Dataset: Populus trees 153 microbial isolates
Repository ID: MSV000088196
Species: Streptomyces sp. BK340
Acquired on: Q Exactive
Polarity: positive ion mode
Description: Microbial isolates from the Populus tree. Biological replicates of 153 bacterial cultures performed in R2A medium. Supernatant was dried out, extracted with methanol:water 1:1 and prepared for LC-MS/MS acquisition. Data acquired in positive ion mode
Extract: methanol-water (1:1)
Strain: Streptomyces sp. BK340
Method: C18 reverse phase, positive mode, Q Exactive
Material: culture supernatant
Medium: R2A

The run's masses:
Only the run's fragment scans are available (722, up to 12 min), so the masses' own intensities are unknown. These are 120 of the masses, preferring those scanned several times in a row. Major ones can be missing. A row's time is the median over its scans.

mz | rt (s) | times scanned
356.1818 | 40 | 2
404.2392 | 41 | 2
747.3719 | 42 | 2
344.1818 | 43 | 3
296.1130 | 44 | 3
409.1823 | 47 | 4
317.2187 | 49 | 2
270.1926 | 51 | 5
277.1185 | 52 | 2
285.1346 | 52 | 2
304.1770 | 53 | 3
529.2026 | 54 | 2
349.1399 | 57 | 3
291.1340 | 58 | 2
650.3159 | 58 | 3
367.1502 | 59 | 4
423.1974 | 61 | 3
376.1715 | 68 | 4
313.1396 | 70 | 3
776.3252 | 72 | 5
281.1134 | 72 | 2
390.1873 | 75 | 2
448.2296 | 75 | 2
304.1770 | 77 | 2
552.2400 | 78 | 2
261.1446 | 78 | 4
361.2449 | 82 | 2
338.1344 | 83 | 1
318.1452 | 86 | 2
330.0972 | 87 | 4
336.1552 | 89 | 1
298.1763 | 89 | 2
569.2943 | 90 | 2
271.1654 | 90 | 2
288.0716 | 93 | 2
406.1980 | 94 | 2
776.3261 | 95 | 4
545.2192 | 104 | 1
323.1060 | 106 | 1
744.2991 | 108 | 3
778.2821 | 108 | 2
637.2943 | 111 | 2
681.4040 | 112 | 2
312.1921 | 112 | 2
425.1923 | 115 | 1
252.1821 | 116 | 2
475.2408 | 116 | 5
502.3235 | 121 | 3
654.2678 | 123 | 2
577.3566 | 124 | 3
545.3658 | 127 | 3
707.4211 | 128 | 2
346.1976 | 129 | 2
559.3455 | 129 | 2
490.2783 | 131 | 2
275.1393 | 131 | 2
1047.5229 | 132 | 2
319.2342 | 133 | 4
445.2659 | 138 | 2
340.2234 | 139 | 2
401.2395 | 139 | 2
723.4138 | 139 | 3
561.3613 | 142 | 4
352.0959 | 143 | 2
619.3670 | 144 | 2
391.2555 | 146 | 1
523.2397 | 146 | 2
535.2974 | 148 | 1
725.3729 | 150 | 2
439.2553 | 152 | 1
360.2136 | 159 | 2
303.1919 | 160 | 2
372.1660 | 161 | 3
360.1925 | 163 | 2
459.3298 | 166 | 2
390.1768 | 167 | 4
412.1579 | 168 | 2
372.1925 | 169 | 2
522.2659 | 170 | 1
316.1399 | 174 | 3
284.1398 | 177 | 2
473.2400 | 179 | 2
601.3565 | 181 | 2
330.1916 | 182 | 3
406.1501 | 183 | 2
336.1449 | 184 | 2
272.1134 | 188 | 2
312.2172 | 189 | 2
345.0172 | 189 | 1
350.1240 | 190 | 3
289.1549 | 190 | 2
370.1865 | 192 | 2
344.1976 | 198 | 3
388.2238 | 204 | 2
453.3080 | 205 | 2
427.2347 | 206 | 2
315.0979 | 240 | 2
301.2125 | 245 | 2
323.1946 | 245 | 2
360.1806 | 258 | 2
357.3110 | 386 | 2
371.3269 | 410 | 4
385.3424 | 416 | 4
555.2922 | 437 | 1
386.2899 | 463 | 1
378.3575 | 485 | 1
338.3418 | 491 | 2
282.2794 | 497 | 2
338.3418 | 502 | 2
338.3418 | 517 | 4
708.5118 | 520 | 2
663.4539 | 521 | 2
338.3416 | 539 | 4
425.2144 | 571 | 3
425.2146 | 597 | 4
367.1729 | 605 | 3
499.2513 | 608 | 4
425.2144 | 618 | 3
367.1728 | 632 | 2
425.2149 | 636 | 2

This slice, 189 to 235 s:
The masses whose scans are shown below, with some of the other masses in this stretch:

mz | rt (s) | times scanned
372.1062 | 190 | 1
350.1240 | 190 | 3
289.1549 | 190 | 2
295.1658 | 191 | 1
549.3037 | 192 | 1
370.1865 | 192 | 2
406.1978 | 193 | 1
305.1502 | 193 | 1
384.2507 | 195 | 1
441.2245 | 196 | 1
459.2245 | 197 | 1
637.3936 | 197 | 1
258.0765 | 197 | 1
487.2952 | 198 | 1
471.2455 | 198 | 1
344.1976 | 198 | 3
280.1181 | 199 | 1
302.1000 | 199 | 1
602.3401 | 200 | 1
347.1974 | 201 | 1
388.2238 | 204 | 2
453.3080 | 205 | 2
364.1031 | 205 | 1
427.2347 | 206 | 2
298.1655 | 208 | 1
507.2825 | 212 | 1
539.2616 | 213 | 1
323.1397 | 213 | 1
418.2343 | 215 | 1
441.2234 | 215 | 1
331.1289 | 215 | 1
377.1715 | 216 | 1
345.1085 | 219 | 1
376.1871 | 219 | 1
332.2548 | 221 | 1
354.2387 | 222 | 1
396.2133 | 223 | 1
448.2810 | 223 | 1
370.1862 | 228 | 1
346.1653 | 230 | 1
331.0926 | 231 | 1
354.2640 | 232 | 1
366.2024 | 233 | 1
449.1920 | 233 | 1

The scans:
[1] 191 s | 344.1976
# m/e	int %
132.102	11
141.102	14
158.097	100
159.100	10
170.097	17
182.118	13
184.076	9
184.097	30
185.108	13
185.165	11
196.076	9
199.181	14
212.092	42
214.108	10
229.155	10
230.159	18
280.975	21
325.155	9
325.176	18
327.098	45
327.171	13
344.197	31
Likely formula C19H25N3O3 ([M+H]+, ion C19H26N3O3+). (p = 0.94).
Annotated peaks:
- 132.102 C6H14NO2+
- 141.102 C7H13N2O+
- 158.097 C11H12N+ (C8H14N2O3 lost)
- 170.097 C12H12N+ (C7H14N2O3 lost)
- 182.118 C10H16NO2+ (C9H10N2O lost)
- 184.076 C12H10NO+ (C7H16N2O2 lost)
- 184.097 C9H14NO3+ (C10H12N2 lost)
- 185.108 C12H13N2+ (C7H13NO3 lost)
- 185.165 C10H21N2O+ (C9H5NO2 lost)
- 196.076 C13H10NO+ (C6H16N2O2 lost)
- 229.155 C11H21N2O3+ (C8H5N lost)
- 327.171 C19H23N2O3+ (NH3 lost)
- 344.197 precursor

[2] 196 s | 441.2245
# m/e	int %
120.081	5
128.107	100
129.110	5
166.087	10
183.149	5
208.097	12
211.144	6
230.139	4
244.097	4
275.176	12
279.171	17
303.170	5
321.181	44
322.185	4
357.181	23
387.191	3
Likely formula C21H32N2O8 ([M+H]+, ion C21H33N2O8+). (p = 0.86).
Chance of each structure for C21H32N2O8 [M+H]+:
- CC(C)CC(NC1OC(CO)C(O)C(O)C1O)C(=O)NC(Cc1ccccc1)C(=O)O (in silico) 11%
- none of these 89%
Annotated peaks:
- 120.081 C8H10N+
- 128.107 C7H14NO+
- 166.087 C9H12NO2+
- 183.149 C10H19N2O+
- 208.097 C11H14NO3+
- 211.144 C11H19N2O2+
- 275.176 C16H23N2O2+ (C5H10O6 lost)
- 279.171 C15H23N2O3+ (C6H10O5 lost)
- 303.170 C17H23N2O3+ (C4H10O5 lost)
- 321.181 C17H25N2O4+ (C4H8O4 lost)
- 357.181 C20H25N2O4+

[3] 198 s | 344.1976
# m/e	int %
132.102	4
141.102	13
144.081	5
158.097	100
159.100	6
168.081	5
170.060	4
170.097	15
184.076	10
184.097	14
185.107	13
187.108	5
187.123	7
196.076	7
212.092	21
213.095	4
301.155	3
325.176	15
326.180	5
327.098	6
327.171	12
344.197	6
Likely formula C19H25N3O3 ([M+H]+, ion C19H26N3O3+). (p = 0.97). Class: Carboxylic acids and derivatives.
Chance of each structure for C19H25N3O3 [M+H]+:
- CCC(C)C(NC(=O)C1Cc2c([nH]c3ccccc23)C(C)N1)C(=O)O (in silico) 11%
- CC(C)CC(NC(=O)C1Cc2c([nH]c3ccccc23)C(C)N1)C(=O)O (in silico) 3%
- none of these 86%
Annotated peaks:
- 132.102 C6H14NO2+
- 141.102 C7H13N2O+
- 144.081 C10H10N+
- 158.097 C11H12N+ (C8H14N2O3 lost)
- 168.081 C12H10N+ (C7H16N2O3 lost)
- 170.097 C12H12N+ (C7H14N2O3 lost)
- 184.076 C12H10NO+ (C7H16N2O2 lost)
- 184.097 C9H14NO3+ (C10H12N2 lost)
- 185.107 C12H13N2+ (C7H13NO3 lost)
- 187.108 C8H15N2O3+ (C11H11N lost)
- 187.123 C12H15N2+ (C7H11NO3 lost)
- 196.076 C13H10NO+ (C6H16N2O2 lost)
- 327.171 C19H23N2O3+ (NH3 lost)
- 344.197 precursor

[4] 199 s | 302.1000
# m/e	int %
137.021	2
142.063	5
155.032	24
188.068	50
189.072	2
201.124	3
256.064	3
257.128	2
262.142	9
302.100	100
Likely formula C14H17NO5 ([M+Na]+, ion C14H17NNaO5+). (p = 0.97).
Chance of each structure for C14H17NO5 [M+Na]+:
- 5-[[(1S)-1-carboxy-2-phenylethyl]amino]-5-oxopentanoic acid, O=C(O)CCCC(=O)NC(Cc1ccccc1)C(=O)O 18%
- none of these 82%
Annotated peaks:
- 142.063 C8H9NNa+ (C6H8O5 lost)
- 155.032 C5H8NaO4+ (C9H9NO lost)
- 188.068 C9H11NNaO2+ (C5H6O3 lost)
- 302.100 precursor

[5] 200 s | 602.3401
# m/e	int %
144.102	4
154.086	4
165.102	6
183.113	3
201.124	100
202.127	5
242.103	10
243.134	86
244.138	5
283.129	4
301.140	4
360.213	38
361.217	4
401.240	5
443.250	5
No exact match. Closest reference: MFO-1, CC(=O)N(O)CCCCCN=C(O)CCC(=O)N(O)CCCCCN=C(O)CCC(=O)N(O)CCCCC(=O)O ([M+H]+ 576.3239), shifted by +26.0157 (+C2H2). Likely C27H47N5O10, observed as [M+H]+. The scaffold is a hypothesis.
Annotated peaks:
- 144.102 C7H14NO2+
- 154.086 C8H12NO2+
- 165.102 C9H13N2O+
- 183.113 C9H15N2O2+
- 242.103 C11H16NO5+
- 243.134 C11H19N2O4+
- 283.129 C13H19N2O5+
- 301.140 C13H21N2O6+
- 360.213 C16H30N3O6+
- 401.240 C18H33N4O6+
- 443.250 C20H35N4O7+ (C7H13NO3 lost)

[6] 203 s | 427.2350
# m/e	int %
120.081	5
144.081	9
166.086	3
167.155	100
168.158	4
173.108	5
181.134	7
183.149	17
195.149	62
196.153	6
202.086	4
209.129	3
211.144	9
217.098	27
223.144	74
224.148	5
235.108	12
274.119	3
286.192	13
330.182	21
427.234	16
Tentative composition C23H31N4O4+. (p = 0.65).
Annotated peaks:
- 120.081 C8H10N+
- 144.081 C10H10N+
- 167.155 C10H19N2+
- 173.108 C11H13N2+
- 181.134 C10H17N2O+
- 183.149 C10H19N2O+
- 195.149 C11H19N2O+
- 211.144 C11H19N2O2+
- 217.098 C12H13N2O2+
- 223.144 C12H19N2O2+
- 235.108 C12H15N2O3+ (C11H16N2O lost)
- 286.192 C17H24N3O+ (C6H7NO3 lost)
- 330.182 C18H24N3O3+ (C5H7NO lost)
- 427.234 precursor

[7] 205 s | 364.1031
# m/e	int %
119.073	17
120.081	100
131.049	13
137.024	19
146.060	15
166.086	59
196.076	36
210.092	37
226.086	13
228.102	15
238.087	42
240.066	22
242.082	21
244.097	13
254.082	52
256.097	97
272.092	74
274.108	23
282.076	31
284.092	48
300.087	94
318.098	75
The ion is C17H18NO8+. (p = 1.00).
Annotated peaks:
- 119.073 C8H9N+•
- 120.081 C8H10N+
- 131.049 C9H7O+
- 137.024 C7H5O3+
- 146.060 C9H8NO+
- 166.086 C9H12NO2+ (C8H6O6 lost)
- 196.076 C13H10NO+ (C4H8O7 lost)
- 210.092 C14H12NO+ (C3H6O7 lost)
- 226.086 C14H12NO2+ (C3H6O6 lost)
- 228.102 C14H14NO2+ (C3H4O6 lost)
- 238.087 C15H12NO2+ (C2H6O6 lost)
- 240.066 C14H10NO3+ (C3H8O5 lost)
- 242.082 C14H12NO3+ (C3H6O5 lost)
- 244.097 C14H14NO3+ (C3H4O5 lost)
- 254.082 C15H12NO3+ (C2H6O5 lost)
- 256.097 C15H14NO3+ (C2H4O5 lost)
- 272.092 C15H14NO4+ (C2H4O4 lost)
- 274.108 C15H16NO4+ (C2H2O4 lost)
- 282.076 C16H12NO4+
- 284.092 C16H14NO4+ (CH4O4 lost)
- 300.087 C16H14NO5+ (CH2O2 + H2O lost)
- 318.098 C16H16NO6+ (CH2O2 lost)

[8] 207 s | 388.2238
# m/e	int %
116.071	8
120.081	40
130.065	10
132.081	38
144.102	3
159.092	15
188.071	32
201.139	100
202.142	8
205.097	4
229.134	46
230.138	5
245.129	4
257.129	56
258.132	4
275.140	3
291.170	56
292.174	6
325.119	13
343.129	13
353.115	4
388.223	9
Likely formula C21H29N3O4 ([M+H]+, ion C21H30N3O4+). (p = 0.85).
Annotated peaks:
- 116.071 C5H10NO2+
- 120.081 C8H10N+
- 130.065 C9H8N+
- 132.081 C9H10N+
- 159.092 C10H11N2+
- 188.071 C11H10NO2+
- 201.139 C13H17N2+ (C8H13NO4 lost)
- 229.134 C14H17N2O+ (C7H13NO3 lost)
- 257.129 C15H17N2O2+ (C6H13NO2 lost)
- 291.170 C16H23N2O3+ (C5H7NO lost)
- 388.223 precursor

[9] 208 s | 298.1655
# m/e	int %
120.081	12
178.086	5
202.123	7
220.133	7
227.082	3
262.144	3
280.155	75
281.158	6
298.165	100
Tentative composition C15H24NO5+. (p = 0.81).
Chance of each structure for C15H23NO5 [M+H]+:
- CC1CCC2C(C)C(=O)N(O)C3OC4(C)CCC1C23OO4 17%
- none of these 83%
Annotated peaks:
- 120.081 C8H10N+ (C7H14O5 lost)
- 178.086 C10H12NO2+ (C5H12O3 lost)
- 202.123 C13H16NO+
- 220.133 C13H18NO2+ (C2H6O3 lost)
- 262.144 C15H20NO3+ (2 H2O lost)
- 280.155 C15H22NO4+ (H2O lost)
- 298.165 precursor

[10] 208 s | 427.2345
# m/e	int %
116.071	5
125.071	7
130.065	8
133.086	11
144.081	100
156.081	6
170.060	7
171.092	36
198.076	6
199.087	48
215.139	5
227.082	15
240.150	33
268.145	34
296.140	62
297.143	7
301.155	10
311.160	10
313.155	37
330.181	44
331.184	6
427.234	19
Likely formula C23H30N4O4 ([M+H]+, ion C23H31N4O4+). (p = 0.98).
Annotated peaks:
- 116.071 C5H10NO2+
- 125.071 C6H9N2O+
- 130.065 C9H8N+
- 144.081 C10H10N+
- 156.081 C11H10N+
- 170.060 C11H8NO+
- 171.092 C11H11N2+
- 198.076 C9H12NO4+
- 199.087 C12H11N2O+
- 215.139 C10H19N2O3+
- 227.082 C13H11N2O2+
- 240.150 C15H18N3+ (C8H13NO4 lost)
- 268.145 C16H18N3O+ (C7H13NO3 lost)
- 296.140 C17H18N3O2+ (C6H13NO2 lost)
- 301.155 C17H21N2O3+ (C6H10N2O lost)
- 313.155 C18H21N2O3+ (C5H10N2O lost)
- 330.181 C18H24N3O3+ (C5H7NO lost)
- 427.234 precursor

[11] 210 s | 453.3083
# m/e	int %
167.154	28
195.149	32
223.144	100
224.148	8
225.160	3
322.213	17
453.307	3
Likely formula C23H40N4O5 ([M+H]+, ion C23H41N4O5+). (p = 0.71).
Annotated peaks:
- 167.154 C10H19N2+
- 195.149 C11H19N2O+
- 223.144 C12H19N2O2+
- 322.213 C17H28N3O3+ (C6H13NO2 lost)
- 453.307 precursor

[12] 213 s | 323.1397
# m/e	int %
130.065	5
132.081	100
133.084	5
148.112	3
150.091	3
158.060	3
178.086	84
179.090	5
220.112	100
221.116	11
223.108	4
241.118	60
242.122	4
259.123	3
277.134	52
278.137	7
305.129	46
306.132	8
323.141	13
Likely formula C19H18N2O3 ([M+H]+, ion C19H19N2O3+). (p = 0.88).
Chance of each structure for C19H18N2O3 [M+H]+:
- O=C(CNC(Cc1ccccc1)C(=O)O)c1c[nH]c2ccccc12 (in silico) 19%
- none of these 81%
Annotated peaks:
- 130.065 C9H8N+ (C10H11NO3 lost)
- 132.081 C9H10N+ (C10H9NO3 lost)
- 178.086 C10H12NO2+ (C9H7NO lost)
- 220.112 C16H14N+ (C3H5NO3 lost)
- 277.134 C18H17N2O+ (CH2O2 lost)
- 305.129 C19H17N2O2+ (H2O lost)
- 323.141 precursor

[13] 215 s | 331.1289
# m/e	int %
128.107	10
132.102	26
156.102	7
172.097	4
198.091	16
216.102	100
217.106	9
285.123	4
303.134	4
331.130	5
Likely formula C17H18N2O5 ([M+H]+, ion C17H19N2O5+). (p = 0.72).
Annotated peaks:
- 128.107 C7H14NO+
- 156.102 C8H14NO2+ (C9H5NO3 lost)
- 172.097 C8H14NO3+ (C9H5NO2 lost)
- 198.091 C13H12NO+ (C4H7NO4 lost)
- 216.102 C13H14NO2+ (C4H5NO3 lost)
- 331.130 precursor

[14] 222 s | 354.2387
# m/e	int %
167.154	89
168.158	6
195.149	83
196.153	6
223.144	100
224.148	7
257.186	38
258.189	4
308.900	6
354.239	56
Likely formula C18H31N3O4 ([M+H]+, ion C18H32N3O4+). (p = 0.92).
Annotated peaks:
- 167.154 C10H19N2+ (C8H13NO4 lost)
- 195.149 C11H19N2O+ (C7H13NO3 lost)
- 223.144 C12H19N2O2+ (C6H13NO2 lost)
- 257.186 C13H25N2O3+ (C5H7NO lost)
- 354.239 precursor

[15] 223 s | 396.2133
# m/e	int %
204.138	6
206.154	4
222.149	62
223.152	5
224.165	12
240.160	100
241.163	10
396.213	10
Tentative formulas, best first: C19H30N3O6+ 0.72. The first would be C19H29N3O6 as [M+H]+. Under C19H30N3O6+: fragment formulas: 240.160 C13H22NO3+, 224.165 C13H22NO2+, 222.149 C13H20NO2+, 204.138 C13H18NO+. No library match.

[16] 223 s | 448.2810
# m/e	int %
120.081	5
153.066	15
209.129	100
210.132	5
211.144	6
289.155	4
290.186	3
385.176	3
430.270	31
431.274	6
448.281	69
Best formula C24H37N3O5 as [M+H]+; not identified further.
Annotated peaks:
- 120.081 C8H10N+
- 153.066 C7H9N2O2+
- 209.129 C11H17N2O2+
- 211.144 C11H19N2O2+
- 430.270 C24H36N3O4+ (H2O lost)
- 448.281 precursor

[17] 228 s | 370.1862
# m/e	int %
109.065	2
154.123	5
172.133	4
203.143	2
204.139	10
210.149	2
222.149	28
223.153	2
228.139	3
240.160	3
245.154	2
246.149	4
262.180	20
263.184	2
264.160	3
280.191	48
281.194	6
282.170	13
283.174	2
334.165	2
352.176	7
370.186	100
Likely formula C18H27NO7 ([M+H]+, ion C18H28NO7+). (p = 0.93).
Annotated peaks:
- 154.123 C9H16NO+
- 172.133 C9H18NO2+ (C9H10O5 lost)
- 204.139 C13H18NO+ (C5H10O6 lost)
- 210.149 C12H20NO2+ (C6H8O5 lost)
- 222.149 C13H20NO2+ (C5H8O5 lost)
- 228.139 C15H18NO+
- 240.160 C13H22NO3+ (C5H6O4 lost)
- 246.149 C15H20NO2+ (C3H8O5 lost)
- 262.180 C16H24NO2+ (C2H4O5 lost)
- 264.160 C15H22NO3+ (C3H6O4 lost)
- 280.191 C16H26NO3+ (C2H2O4 lost)
- 282.170 C15H24NO4+ (C3H4O3 lost)
- 334.165 C18H24NO5+ (2 H2O lost)
- 352.176 C18H26NO6+ (H2O lost)
- 370.186 precursor

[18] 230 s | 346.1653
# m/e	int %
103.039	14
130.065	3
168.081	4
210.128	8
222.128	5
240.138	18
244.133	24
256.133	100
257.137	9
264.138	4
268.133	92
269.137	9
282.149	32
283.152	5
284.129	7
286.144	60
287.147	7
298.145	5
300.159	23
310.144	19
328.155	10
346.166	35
Likely formula C19H23NO5 ([M+H]+, ion C19H24NO5+). (p = 0.89).
Annotated peaks:
- 103.039 C4H7O3+
- 210.128 C15H16N+ (C4H8O5 lost)
- 222.128 C16H16N+ (C3H8O5 lost)
- 240.138 C16H18NO+ (C3H6O4 lost)
- 244.133 C15H18NO2+ (C4H6O3 lost)
- 256.133 C16H18NO2+ (C3H6O3 lost)
- 268.133 C17H18NO2+ (C2H6O3 lost)
- 282.149 C18H20NO2+ (CH2O2 + H2O lost)
- 284.129 C17H18NO3+ (C2H6O2 lost)
- 286.144 C17H20NO3+ (C2H4O2 lost)
- 298.145 C18H20NO3+ (CH4O2 lost)
- 300.159 C18H22NO3+ (CH2O2 lost)
- 310.144 C19H20NO3+ (2 H2O lost)
- 328.155 C19H22NO4+ (H2O lost)
- 346.166 precursor

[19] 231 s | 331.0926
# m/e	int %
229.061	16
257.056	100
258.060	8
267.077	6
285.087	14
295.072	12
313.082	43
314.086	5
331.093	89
Likely formula C16H14N2O6 ([M+H]+, ion C16H15N2O6+). (p = 0.86).
Annotated peaks:
- 229.061 C12H9N2O3+ (C4H6O3 lost)
- 257.056 C13H9N2O4+ (C3H6O2 lost)
- 267.077 C15H11N2O3+ (CH2O2 + H2O lost)
- 285.087 C15H13N2O4+ (CH2O2 lost)
- 295.072 C16H11N2O4+ (2 H2O lost)
- 313.082 C16H13N2O5+ (H2O lost)
- 331.093 precursor

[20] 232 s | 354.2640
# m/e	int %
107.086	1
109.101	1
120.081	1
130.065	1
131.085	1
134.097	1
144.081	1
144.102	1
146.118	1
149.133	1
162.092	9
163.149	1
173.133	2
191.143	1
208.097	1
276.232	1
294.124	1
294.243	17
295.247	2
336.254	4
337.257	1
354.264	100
The ion is C20H36NO4+. (p = 0.99).
Annotated peaks:
- 107.086 C8H11+
- 109.101 C8H13+
- 131.085 C10H11+
- 144.081 C10H10N+
- 144.102 C7H14NO2+
- 149.133 C11H17+
- 162.092 C10H12NO+
- 173.133 C13H17+
- 191.143 C13H19O+ (C7H17NO3 lost)
- 294.243 C18H32NO2+ (C2H4O2 lost)
- 336.254 C20H34NO3+ (H2O lost)
- 354.264 precursor

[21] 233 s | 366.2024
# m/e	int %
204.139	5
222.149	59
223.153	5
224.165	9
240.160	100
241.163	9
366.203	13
Tentative composition C18H28N3O5+. (p = 0.51).
Annotated peaks:
- 204.139 C13H18NO+ (C5H10N2O4 lost)
- 222.149 C13H20NO2+ (C5H8N2O3 lost)
- 224.165 C13H22NO2+ (C5H6N2O3 lost)
- 240.160 C13H22NO3+ (C5H6N2O2 lost)
- 366.203 precursor

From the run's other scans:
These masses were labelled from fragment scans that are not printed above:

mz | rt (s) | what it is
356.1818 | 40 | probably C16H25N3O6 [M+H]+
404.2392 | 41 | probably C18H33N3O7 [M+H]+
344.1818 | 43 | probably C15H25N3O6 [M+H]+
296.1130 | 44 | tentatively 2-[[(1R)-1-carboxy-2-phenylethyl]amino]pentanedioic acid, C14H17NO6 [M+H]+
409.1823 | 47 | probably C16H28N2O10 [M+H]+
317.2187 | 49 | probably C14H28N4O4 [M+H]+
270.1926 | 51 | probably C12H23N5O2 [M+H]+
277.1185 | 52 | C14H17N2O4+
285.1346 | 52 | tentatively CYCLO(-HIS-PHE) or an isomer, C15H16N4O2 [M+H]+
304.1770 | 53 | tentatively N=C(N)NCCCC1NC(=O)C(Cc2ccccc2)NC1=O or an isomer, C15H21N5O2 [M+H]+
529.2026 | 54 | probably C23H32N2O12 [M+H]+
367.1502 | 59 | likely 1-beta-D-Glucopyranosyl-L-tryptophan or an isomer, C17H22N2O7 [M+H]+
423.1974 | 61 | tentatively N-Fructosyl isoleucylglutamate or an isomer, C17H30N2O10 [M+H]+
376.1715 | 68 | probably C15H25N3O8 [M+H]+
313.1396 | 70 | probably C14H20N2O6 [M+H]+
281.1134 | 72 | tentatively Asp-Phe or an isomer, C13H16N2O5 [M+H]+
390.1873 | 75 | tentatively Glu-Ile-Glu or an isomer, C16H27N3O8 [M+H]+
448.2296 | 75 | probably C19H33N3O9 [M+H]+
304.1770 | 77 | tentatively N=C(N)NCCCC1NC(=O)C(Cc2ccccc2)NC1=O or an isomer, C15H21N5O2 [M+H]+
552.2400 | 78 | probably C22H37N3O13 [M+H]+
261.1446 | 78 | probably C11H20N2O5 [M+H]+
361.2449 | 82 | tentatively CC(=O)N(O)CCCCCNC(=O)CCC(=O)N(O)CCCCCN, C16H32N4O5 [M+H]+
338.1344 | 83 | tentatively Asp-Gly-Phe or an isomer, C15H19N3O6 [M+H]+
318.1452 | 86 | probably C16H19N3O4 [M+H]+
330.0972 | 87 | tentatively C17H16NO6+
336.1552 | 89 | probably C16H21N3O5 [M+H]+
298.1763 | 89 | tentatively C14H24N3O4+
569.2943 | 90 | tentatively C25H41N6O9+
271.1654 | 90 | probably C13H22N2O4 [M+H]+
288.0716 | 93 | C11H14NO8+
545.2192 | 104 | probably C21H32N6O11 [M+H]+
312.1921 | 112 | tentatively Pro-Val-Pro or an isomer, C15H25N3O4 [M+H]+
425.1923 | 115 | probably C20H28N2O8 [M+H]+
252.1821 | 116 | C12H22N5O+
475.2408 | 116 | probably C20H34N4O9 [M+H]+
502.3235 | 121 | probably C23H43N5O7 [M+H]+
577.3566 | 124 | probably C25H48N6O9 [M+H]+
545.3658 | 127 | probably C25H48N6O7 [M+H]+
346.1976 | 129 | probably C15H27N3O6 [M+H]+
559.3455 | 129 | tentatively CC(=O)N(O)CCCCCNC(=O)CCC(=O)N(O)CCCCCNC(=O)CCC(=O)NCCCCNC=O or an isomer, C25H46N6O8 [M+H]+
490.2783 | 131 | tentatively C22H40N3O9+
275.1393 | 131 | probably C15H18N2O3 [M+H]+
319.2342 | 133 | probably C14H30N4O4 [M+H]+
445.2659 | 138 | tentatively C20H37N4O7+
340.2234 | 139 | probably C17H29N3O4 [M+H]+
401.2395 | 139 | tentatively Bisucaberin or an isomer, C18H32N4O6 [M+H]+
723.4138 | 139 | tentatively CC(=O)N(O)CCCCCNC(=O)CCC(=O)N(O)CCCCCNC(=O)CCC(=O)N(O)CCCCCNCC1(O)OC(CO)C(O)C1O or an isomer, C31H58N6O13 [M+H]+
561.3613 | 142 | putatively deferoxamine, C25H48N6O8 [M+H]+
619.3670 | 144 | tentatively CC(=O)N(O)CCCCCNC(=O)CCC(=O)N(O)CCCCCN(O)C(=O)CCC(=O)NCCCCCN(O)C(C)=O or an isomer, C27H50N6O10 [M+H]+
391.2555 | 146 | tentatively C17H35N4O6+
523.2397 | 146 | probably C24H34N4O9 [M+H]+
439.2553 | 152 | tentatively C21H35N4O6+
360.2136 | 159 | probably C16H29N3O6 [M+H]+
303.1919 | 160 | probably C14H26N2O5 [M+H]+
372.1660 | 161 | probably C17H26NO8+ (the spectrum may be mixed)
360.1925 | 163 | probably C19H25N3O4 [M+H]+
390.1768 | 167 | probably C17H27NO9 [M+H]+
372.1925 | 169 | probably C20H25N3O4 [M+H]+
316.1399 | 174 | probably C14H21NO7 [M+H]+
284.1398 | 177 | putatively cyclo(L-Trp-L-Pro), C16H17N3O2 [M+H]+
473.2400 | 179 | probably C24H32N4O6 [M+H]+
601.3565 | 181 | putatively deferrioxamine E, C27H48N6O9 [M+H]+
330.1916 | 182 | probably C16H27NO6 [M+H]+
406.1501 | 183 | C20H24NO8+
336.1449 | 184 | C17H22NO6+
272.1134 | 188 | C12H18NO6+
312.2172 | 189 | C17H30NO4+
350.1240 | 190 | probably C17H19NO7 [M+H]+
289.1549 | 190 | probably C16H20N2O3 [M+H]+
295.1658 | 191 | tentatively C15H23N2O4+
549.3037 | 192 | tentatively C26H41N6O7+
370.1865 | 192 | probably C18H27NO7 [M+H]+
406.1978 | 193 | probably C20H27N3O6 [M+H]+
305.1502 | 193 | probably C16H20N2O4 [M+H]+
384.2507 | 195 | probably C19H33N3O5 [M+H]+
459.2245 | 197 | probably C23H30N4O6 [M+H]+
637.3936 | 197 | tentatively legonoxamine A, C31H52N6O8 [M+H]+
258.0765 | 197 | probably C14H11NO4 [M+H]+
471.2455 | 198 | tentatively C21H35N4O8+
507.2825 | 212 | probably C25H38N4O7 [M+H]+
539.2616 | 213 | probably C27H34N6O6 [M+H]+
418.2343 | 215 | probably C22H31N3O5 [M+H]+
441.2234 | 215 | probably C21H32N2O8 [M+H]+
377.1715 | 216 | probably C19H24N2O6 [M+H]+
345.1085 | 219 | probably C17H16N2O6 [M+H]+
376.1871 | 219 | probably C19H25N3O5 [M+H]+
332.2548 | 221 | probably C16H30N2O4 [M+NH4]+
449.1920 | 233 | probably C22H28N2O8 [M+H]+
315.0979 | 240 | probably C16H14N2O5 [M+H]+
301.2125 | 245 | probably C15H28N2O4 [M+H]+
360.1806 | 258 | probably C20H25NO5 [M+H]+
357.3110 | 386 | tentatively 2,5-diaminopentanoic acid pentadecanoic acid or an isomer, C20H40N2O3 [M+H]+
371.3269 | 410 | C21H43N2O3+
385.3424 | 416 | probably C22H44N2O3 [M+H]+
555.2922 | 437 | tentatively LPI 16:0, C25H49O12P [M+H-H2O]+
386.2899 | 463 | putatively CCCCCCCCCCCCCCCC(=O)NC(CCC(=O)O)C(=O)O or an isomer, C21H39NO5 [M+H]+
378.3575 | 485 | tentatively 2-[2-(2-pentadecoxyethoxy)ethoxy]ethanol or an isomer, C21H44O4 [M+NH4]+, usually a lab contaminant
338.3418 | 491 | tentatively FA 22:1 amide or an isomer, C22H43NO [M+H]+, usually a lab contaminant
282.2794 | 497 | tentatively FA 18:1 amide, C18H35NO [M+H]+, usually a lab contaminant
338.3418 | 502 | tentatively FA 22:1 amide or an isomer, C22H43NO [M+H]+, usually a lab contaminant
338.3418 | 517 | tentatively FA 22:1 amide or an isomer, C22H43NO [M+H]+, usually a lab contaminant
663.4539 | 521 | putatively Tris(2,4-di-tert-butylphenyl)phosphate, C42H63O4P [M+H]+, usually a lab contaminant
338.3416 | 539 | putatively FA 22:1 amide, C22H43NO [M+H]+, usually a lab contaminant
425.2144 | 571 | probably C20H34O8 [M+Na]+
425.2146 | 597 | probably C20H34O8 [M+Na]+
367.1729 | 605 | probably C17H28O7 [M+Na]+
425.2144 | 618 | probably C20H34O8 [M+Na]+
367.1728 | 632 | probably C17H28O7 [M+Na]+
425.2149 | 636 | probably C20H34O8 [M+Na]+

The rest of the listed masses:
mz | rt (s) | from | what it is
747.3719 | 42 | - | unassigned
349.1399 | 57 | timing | probably [M+H-H2O]+ of the molecule that gives 367.1502 (likely 1-beta-D-Glucopyranosyl-L-tryptophan or an isomer)
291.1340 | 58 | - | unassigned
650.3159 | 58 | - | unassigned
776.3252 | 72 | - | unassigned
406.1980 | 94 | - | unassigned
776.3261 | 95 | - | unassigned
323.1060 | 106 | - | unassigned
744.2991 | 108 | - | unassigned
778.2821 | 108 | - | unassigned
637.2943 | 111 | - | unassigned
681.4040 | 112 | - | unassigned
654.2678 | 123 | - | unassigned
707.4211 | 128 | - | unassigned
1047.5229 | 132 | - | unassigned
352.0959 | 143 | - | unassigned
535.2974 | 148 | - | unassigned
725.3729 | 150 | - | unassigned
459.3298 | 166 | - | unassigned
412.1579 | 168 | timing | probably [M+Na]+ of the molecule that gives 390.1768 (C17H27NO9)
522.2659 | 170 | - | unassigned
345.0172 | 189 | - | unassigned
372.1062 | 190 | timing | probably [M+Na]+ of the molecule that gives 350.1240 (C17H19NO7)
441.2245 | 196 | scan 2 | probably C21H32N2O8 [M+H]+
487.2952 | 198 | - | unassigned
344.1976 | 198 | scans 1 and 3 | probably C19H25N3O3 [M+H]+
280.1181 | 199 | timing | probably [M+H]+ of the molecule that gives 302.1000 (C14H17NO5)
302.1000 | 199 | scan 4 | probably C14H17NO5 [M+Na]+
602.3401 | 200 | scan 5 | probably C27H47N5O10 [M+H]+
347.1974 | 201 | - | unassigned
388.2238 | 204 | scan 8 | probably C21H29N3O4 [M+H]+
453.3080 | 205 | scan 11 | probably C23H40N4O5 [M+H]+
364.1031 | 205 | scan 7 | C17H18NO8+
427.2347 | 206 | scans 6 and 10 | probably C23H30N4O4 [M+H]+
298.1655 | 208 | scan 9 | tentatively C15H24NO5+
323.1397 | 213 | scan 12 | probably C19H18N2O3 [M+H]+
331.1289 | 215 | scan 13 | probably C17H18N2O5 [M+H]+
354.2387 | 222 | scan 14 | probably C18H31N3O4 [M+H]+
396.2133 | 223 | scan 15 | unassigned
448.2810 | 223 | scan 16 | probably C24H37N3O5 [M+H]+
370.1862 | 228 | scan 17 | probably C18H27NO7 [M+H]+
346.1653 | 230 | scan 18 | probably C19H23NO5 [M+H]+
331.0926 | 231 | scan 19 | probably C16H14N2O6 [M+H]+
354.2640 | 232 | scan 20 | C20H36NO4+
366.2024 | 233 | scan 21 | tentatively C18H28N3O5+
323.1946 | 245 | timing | probably [M+Na]+ of the molecule that gives 301.2125 (C15H28N2O4)
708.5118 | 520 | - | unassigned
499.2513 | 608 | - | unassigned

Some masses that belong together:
- At 59 s, 2 masses probably come from one molecule, likely 1-beta-D-Glucopyranosyl-L-tryptophan or an isomer (C17H22N2O7): 367.1502 [M+H]+ and 349.1399 [M+H-H2O]+.
- At 167 s, 2 masses probably come from one molecule, C17H27NO9: 390.1768 [M+H]+ and 412.1579 [M+Na]+.
- At 190 s, 2 masses probably come from one molecule, C17H19NO7: 350.1240 [M+H]+ and 372.1062 [M+Na]+.
- At 199 s, 2 masses probably come from one molecule, C14H17NO5: 302.1000 [M+Na]+ and 280.1181 [M+H]+.
- At 245 s, 2 masses probably come from one molecule, C15H28N2O4: 301.2125 [M+H]+ and 323.1946 [M+Na]+.